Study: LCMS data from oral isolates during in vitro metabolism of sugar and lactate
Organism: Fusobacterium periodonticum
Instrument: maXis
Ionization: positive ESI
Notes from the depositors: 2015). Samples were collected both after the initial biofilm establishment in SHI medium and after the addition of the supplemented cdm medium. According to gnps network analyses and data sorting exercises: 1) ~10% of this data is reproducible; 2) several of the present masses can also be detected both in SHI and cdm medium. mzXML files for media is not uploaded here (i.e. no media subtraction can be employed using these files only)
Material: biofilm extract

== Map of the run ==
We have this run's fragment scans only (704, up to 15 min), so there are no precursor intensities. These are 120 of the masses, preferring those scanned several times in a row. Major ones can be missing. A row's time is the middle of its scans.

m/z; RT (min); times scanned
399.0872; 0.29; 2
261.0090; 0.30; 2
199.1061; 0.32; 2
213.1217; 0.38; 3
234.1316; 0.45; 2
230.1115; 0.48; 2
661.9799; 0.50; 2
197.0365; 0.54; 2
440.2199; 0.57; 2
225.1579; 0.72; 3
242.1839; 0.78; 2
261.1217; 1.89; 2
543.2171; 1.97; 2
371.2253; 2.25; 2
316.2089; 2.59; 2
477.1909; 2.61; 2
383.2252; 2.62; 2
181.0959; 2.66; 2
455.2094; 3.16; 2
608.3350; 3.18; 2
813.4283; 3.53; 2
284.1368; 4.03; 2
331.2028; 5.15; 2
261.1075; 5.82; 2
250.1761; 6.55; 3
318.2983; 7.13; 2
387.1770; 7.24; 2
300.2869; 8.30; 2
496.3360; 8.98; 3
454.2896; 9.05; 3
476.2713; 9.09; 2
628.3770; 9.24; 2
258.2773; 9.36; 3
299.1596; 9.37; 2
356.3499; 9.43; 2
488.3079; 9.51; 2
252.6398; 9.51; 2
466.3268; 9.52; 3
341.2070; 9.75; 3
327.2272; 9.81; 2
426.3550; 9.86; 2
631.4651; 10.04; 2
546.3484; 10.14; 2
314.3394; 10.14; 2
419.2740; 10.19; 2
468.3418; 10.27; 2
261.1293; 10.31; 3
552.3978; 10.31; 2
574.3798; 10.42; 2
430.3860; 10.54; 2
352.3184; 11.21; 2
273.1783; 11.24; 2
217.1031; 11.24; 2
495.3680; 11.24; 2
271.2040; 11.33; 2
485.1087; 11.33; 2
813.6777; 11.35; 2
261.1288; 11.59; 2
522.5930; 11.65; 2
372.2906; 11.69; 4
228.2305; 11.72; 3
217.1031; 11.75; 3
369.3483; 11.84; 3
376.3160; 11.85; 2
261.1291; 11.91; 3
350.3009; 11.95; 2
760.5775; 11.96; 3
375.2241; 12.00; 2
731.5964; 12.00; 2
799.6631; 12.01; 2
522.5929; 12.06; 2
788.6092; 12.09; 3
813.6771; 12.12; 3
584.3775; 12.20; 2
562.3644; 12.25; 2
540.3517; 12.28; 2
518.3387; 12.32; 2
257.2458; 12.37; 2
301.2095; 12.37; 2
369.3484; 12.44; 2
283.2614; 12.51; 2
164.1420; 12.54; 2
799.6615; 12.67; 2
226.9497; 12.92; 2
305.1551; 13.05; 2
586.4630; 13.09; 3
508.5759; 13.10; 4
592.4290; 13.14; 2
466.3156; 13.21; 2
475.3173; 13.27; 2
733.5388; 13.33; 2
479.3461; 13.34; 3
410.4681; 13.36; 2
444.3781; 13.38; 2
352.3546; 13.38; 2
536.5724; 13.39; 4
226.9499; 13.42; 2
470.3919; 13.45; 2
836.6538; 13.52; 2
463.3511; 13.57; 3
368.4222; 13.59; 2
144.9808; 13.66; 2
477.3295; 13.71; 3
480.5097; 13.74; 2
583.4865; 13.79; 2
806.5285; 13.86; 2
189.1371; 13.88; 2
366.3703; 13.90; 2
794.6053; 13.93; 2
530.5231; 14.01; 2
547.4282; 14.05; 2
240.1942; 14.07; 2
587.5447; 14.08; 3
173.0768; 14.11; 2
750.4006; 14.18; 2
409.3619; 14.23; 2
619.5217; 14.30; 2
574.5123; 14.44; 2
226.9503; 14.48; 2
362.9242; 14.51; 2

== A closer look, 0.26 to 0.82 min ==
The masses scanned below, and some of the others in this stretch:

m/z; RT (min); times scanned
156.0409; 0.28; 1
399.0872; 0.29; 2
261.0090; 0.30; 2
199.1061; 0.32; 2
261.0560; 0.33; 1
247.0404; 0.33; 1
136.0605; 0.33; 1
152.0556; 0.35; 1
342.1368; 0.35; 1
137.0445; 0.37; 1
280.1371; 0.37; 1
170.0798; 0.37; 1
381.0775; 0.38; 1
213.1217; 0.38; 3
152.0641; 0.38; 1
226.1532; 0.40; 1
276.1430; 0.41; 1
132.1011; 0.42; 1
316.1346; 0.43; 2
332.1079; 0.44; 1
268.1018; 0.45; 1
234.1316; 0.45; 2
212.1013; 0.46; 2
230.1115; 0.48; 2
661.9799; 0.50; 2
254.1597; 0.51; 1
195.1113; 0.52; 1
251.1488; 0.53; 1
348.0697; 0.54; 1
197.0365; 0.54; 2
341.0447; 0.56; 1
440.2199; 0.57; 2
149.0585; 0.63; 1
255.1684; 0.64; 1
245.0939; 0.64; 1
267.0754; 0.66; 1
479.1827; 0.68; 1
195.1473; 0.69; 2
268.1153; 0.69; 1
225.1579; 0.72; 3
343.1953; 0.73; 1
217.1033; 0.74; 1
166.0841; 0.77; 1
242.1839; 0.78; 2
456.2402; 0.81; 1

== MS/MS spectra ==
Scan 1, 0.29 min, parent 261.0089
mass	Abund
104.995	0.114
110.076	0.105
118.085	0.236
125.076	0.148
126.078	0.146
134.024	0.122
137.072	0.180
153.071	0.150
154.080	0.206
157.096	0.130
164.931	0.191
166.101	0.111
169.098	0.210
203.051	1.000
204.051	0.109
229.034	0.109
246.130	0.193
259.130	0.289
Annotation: Unassigned.

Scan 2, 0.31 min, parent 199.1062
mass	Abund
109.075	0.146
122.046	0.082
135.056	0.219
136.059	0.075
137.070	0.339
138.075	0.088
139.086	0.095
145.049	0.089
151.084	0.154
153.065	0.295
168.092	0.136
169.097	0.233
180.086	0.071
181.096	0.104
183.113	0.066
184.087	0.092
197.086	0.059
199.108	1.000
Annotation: Ranked ion formulas (unconfirmed): C9H15N2O3+ 0.37.

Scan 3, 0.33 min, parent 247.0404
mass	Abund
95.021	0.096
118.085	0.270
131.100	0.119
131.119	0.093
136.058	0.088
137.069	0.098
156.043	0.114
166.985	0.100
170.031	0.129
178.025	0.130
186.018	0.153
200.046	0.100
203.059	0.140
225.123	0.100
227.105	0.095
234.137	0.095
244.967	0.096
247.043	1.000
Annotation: Not annotated.

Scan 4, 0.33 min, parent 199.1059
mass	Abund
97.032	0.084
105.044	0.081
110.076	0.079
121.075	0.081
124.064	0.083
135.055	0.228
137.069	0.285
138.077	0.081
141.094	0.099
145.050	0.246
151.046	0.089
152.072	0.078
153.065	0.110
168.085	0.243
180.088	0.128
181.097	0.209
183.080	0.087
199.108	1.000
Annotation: Neutral losses: C2H6O to 153.065.

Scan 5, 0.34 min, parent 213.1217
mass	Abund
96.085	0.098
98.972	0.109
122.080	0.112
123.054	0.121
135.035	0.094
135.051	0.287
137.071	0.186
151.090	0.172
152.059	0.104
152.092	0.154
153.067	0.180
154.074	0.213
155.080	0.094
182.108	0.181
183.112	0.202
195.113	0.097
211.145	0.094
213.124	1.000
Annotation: Neutral losses: CH2O to 183.112. Small ions: 122.080 C4H12NO3+.

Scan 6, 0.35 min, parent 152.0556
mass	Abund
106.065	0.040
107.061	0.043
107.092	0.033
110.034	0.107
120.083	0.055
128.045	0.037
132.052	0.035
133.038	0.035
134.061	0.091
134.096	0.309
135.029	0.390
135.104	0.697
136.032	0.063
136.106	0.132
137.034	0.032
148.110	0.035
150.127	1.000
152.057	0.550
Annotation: Composition C5H6N5O+; not identified further. Some main peaks are unassigned, so the spectrum may be mixed.

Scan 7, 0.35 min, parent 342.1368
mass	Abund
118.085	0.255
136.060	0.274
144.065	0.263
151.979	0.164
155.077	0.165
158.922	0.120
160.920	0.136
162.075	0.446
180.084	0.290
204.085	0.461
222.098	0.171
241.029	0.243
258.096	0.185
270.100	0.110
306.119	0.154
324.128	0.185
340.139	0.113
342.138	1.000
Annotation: Neutral losses: C6H10O5 to 180.084. Small ions: 118.085 C5H12NO2+.

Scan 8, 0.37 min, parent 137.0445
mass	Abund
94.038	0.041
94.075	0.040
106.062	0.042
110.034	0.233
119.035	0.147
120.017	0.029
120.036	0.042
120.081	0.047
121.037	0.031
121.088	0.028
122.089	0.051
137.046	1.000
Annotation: Neutral losses: NH3 to 120.017, HCN to 110.034, HNCO to 94.038.

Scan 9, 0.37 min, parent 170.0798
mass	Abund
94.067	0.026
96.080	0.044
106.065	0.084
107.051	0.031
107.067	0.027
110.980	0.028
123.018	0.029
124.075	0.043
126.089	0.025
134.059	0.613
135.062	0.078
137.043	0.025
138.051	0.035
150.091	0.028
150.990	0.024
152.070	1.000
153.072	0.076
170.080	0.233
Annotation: C8H12NO3+; most likely C8H11NO3 as [M+H]+. No structure assigned. Estimated probability 0.85.
Possible structures for C8H11NO3 [M+H]+ (probability): 0.15 pyridoxine, Cc1ncc(CO)c(CO)c1O | 0.85 other
Fragment ions: m/z 96.080 C6H10N+ | m/z 106.065 C7H8N+ | m/z 124.075 C7H10NO+ | m/z 134.059 C8H8NO+ | m/z 152.070 C8H10NO2+ | m/z 170.080 precursor

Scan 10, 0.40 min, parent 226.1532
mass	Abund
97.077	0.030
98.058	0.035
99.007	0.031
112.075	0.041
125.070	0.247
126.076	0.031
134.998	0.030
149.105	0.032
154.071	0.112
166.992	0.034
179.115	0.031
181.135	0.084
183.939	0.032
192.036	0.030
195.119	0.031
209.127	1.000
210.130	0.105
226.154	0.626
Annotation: C11H20N3O2+; most likely C11H19N3O2 as [M+H]+. No structure assigned. A better scan would help confirm this. Estimated probability 0.83.
Possible structures for C11H19N3O2 [M+H]+ (probability): 0.35 NCCCCC1NC(=O)C2CCCN2C1=O | 0.65 other
Fragment ions: m/z 112.075 C6H10NO+ | m/z 125.070 C6H9N2O+ | m/z 181.135 C10H17N2O+ | m/z 209.127 C11H17N2O2+ | m/z 226.154 precursor

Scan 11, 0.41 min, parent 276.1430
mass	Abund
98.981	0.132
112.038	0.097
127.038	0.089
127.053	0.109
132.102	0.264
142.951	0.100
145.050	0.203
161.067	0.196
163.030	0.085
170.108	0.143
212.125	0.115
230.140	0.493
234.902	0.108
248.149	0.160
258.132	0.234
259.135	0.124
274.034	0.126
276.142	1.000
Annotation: Ranked ion formulas (unconfirmed): C12H22NO6+ 0.76. Top candidate: [M+H]+ of C12H21NO6. Under C12H22NO6+: peaks explained: 258.132 C12H20NO5+, 248.149 C11H22NO5+, 230.140 C11H20NO4+, 145.050 C6H9O4+, 132.102 C6H14NO2+, 127.053 C10H7+, 127.038 C6H7O3+, 112.038 C5H6NO2+. Neutral losses: H2O to 258.132, CH2O2 + H2O to 212.125.

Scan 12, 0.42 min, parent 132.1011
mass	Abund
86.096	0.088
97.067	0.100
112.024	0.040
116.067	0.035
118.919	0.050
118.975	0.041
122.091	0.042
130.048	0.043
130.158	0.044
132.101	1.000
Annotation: Composition C6H14NO2+; not identified further. A better scan would help confirm this.

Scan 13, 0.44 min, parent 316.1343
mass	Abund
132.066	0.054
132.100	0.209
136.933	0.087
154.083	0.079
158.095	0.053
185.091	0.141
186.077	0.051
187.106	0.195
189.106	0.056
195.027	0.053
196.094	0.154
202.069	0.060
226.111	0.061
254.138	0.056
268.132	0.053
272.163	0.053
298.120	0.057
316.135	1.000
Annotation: Best ion formula, uncertain: C12H23NNaO7+. Another ion of the same compound would help confirm this.

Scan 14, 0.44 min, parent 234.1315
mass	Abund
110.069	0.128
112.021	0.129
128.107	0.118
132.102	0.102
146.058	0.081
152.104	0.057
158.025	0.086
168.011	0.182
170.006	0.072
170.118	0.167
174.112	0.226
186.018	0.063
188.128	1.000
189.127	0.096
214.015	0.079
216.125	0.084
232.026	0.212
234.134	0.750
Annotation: Best ion formula, uncertain: C10H20NO5+. A better scan would help confirm this. Estimated probability 0.89.
Fragment ions: m/z 128.107 C7H14NO+ | m/z 132.102 C6H14NO2+ | m/z 146.058 C9H8NO+ | m/z 170.118 C9H16NO2+ | m/z 174.112 C8H16NO3+ | m/z 188.128 C9H18NO3+ | m/z 216.125 C10H18NO4+ | m/z 234.134 precursor

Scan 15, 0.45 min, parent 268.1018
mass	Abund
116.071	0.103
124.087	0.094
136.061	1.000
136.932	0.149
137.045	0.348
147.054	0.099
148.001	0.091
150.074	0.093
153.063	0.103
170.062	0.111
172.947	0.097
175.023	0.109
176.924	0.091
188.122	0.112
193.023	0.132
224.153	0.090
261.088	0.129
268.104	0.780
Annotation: C10H14N5O4+; most likely C10H13N5O4 as [M+H]+. No structure assigned. A better scan would help confirm this. Estimated probability 0.77.
Possible structures for C10H13N5O4 [M+H]+ (probability): 0.17 Adenosine, Nc1ncnc2c1ncn2C1OC(CO)C(O)C1O | 0.83 other
Fragment ions: m/z 116.071 C5H10NO2+ | m/z 124.087 C6H10N3+ | m/z 136.061 C5H6N5+ | m/z 137.045 C5H5N4O+ | m/z 193.023 C8H5N2O4+ | m/z 268.104 precursor

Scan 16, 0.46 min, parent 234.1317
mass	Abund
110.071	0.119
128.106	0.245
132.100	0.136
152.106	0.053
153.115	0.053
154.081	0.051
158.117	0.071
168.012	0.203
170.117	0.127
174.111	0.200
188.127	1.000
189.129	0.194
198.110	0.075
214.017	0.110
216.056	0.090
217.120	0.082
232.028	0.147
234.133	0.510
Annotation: C10H20NO5+; most likely C10H19NO5 as [M+H]+. No structure assigned. A better scan would help confirm this. Estimated probability 0.79.
Fragment ions: m/z 128.106 C7H14NO+ | m/z 132.100 C6H14NO2+ | m/z 152.106 C9H14NO+ | m/z 158.117 C8H16NO2+ | m/z 170.117 C9H16NO2+ | m/z 174.111 C8H16NO3+ | m/z 188.127 C9H18NO3+ | m/z 234.133 precursor

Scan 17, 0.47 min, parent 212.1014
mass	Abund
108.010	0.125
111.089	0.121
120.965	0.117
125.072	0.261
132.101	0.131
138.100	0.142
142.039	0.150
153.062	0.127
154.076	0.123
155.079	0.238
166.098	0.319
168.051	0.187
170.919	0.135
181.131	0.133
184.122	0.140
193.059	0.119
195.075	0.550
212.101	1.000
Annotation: Composition C9H14N3O3+; not identified further. A better scan would help confirm this.

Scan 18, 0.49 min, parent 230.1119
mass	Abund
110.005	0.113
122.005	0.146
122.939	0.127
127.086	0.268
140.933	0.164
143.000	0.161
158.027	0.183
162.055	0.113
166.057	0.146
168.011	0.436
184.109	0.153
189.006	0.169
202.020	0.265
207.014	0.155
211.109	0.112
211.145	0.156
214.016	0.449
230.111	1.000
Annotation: Unassigned.

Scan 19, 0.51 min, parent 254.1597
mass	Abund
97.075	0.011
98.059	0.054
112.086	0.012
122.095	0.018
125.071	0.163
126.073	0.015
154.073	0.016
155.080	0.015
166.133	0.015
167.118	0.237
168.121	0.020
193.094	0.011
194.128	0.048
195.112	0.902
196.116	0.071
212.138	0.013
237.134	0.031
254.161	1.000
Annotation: [M+H]+ of C11H19N5O2; a weak lead is Verpacamide A, NC(N)=NCCCC1NC(=O)C2CCCN2C1=O or something close to it. A better scan would help confirm this. Estimated probability 0.51.
Fragment ions: m/z 98.059 C5H8NO+ | m/z 125.071 C6H9N2O+ | m/z 167.118 C9H15N2O+ | m/z 194.128 C10H16N3O+ | m/z 195.112 C10H15N2O2+ | m/z 254.161 precursor

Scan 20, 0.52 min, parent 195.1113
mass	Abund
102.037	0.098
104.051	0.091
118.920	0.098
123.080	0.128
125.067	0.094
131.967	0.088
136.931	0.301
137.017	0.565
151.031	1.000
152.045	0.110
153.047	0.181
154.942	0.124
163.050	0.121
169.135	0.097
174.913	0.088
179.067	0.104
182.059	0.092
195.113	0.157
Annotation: Best ion formula, uncertain: C10H15N2O2+. Possibly formed in the source. Some main peaks are unassigned, so the spectrum may be mixed.

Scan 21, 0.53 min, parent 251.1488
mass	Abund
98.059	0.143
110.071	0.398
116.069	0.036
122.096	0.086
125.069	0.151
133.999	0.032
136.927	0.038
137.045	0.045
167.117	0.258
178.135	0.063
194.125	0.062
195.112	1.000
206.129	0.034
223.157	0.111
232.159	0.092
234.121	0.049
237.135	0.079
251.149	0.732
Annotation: C12H19N4O2+; most likely C12H18N4O2 as [M+H]+. No structure assigned. Estimated probability 0.82. Class: Carboxylic acids and derivatives.
Possible structures for C12H18N4O2 [M+H]+ (probability): 0.37 Cyclo(histidyl-leucyl), CC(C)CC1NC(=O)C(Cc2cnc[nH]2)NC1=O | 0.63 other
Fragment ions: m/z 98.059 C5H8NO+ | m/z 110.071 C5H8N3+ | m/z 122.096 C8H12N+ | m/z 137.045 C5H5N4O+ | m/z 167.117 C9H15N2O+ | m/z 195.112 C10H15N2O2+ | m/z 223.157 C11H19N4O+ | m/z 234.121 C12H16N3O2+ | m/z 237.135 C11H17N4O2+ | m/z 251.149 precursor

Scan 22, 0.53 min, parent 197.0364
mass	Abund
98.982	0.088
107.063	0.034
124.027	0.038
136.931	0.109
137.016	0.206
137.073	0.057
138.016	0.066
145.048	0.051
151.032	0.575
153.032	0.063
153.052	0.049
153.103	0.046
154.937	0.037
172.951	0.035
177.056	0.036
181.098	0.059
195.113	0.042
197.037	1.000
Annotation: Ranked ion formulas (unconfirmed): C9H10O3P+ 0.12. Neutral losses: C2H4O2 to 137.016.

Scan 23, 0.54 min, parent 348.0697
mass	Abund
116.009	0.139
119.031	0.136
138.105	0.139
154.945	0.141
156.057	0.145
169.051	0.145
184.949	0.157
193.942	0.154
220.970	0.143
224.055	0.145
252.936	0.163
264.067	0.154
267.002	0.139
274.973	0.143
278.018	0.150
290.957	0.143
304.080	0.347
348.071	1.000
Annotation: Best ion formula, uncertain: C10H15N5O7P+. A better scan would help confirm this. Estimated probability 0.52.
Fragment ions: m/z 278.018 C7H9N3O7P+ | m/z 304.080 C9H15N5O5P+ | m/z 348.071 precursor

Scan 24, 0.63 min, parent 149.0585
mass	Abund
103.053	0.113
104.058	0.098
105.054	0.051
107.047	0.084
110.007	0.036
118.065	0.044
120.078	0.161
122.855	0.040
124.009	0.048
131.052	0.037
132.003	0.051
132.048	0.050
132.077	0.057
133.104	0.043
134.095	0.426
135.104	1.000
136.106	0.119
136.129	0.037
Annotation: Composition C9H9O2+; not identified further. A better scan would help confirm this. Some main peaks are unassigned, so the spectrum may be mixed.

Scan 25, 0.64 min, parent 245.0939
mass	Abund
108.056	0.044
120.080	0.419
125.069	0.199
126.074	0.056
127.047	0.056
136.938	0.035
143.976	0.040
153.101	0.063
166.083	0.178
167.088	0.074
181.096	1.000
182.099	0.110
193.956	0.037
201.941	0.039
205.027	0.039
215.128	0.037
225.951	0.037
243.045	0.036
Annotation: Best ion formula, uncertain: C13H13N2O3+.

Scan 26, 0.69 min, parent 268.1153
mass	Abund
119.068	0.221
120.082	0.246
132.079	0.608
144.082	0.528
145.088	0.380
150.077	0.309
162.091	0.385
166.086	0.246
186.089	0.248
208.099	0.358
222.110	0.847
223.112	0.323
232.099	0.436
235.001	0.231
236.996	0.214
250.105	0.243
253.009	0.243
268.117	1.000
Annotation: Ranked ion formulas (unconfirmed): C11H19NNaO5+ 0.11. Neutral losses: H2O to 250.105, CH2O2 to 222.110. Small ions: 119.068 C5H11O3+.

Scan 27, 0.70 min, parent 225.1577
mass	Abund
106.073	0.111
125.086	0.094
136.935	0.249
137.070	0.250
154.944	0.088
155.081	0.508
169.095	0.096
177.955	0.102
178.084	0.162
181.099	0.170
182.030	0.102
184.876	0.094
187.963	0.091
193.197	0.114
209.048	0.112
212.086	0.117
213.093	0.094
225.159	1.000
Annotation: Neutral losses: C4H8 to 169.095.

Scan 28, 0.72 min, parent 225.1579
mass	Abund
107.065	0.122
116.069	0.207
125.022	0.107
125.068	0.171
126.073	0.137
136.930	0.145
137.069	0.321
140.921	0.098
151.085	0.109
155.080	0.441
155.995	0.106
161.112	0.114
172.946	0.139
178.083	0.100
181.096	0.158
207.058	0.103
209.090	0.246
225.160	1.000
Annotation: Small ions: 116.069 C5H10NO2+.

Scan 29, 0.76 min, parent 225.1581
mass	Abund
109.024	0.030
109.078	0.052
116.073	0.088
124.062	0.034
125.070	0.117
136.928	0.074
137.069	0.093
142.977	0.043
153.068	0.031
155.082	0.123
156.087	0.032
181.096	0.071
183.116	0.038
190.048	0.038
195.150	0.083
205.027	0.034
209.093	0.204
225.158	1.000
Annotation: Not annotated.

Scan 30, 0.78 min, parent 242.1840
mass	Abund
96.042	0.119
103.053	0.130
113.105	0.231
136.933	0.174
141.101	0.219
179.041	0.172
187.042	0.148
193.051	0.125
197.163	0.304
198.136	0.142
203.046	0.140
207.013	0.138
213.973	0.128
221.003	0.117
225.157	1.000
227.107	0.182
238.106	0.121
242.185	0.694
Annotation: Neutral losses: NH3 to 225.157, CH3NO to 197.163.

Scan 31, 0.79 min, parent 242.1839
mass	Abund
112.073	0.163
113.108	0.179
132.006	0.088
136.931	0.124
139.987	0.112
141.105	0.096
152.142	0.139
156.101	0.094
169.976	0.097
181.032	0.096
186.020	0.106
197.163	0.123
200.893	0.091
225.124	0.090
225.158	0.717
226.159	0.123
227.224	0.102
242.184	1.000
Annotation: Neutral losses: CH3NO to 197.163.

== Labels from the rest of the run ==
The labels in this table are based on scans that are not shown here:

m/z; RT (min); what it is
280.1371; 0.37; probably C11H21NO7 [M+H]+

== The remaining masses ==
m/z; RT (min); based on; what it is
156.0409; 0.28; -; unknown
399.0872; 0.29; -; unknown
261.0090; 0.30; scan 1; unknown
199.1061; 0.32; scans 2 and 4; unknown
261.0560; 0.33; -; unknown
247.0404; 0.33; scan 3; unknown
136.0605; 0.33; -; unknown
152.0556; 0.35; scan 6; probably C5H6N5O+ (the spectrum may be mixed)
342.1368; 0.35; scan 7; unknown
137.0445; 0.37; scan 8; unknown
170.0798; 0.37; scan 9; probably C8H11NO3 [M+H]+
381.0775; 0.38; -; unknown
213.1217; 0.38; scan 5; unknown
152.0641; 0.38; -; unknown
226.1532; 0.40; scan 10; probably C11H19N3O2 [M+H]+
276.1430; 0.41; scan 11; unknown
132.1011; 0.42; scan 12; probably C6H14NO2+
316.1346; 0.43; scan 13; tentatively C12H23NNaO7+
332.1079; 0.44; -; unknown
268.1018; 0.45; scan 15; probably C10H13N5O4 [M+H]+
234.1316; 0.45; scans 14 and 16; probably C10H19NO5 [M+H]+
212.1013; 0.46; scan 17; probably C9H14N3O3+
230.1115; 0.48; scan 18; unknown
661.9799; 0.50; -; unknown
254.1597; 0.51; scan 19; tentatively Verpacamide A or an isomer, C11H19N5O2 [M+H]+
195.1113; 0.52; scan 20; tentatively C10H15N2O2+ (the spectrum may be mixed)
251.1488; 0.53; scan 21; probably C12H18N4O2 [M+H]+
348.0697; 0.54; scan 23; tentatively C10H15N5O7P+
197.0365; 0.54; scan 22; unknown
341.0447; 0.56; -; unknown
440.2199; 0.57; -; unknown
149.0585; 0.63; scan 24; probably C9H9O2+ (the spectrum may be mixed)
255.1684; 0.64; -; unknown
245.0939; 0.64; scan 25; tentatively C13H13N2O3+
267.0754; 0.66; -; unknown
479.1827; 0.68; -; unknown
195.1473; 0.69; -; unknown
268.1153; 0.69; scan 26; unknown
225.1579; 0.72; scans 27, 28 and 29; unknown
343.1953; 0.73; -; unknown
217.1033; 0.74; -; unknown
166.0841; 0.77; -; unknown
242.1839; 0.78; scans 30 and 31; unknown
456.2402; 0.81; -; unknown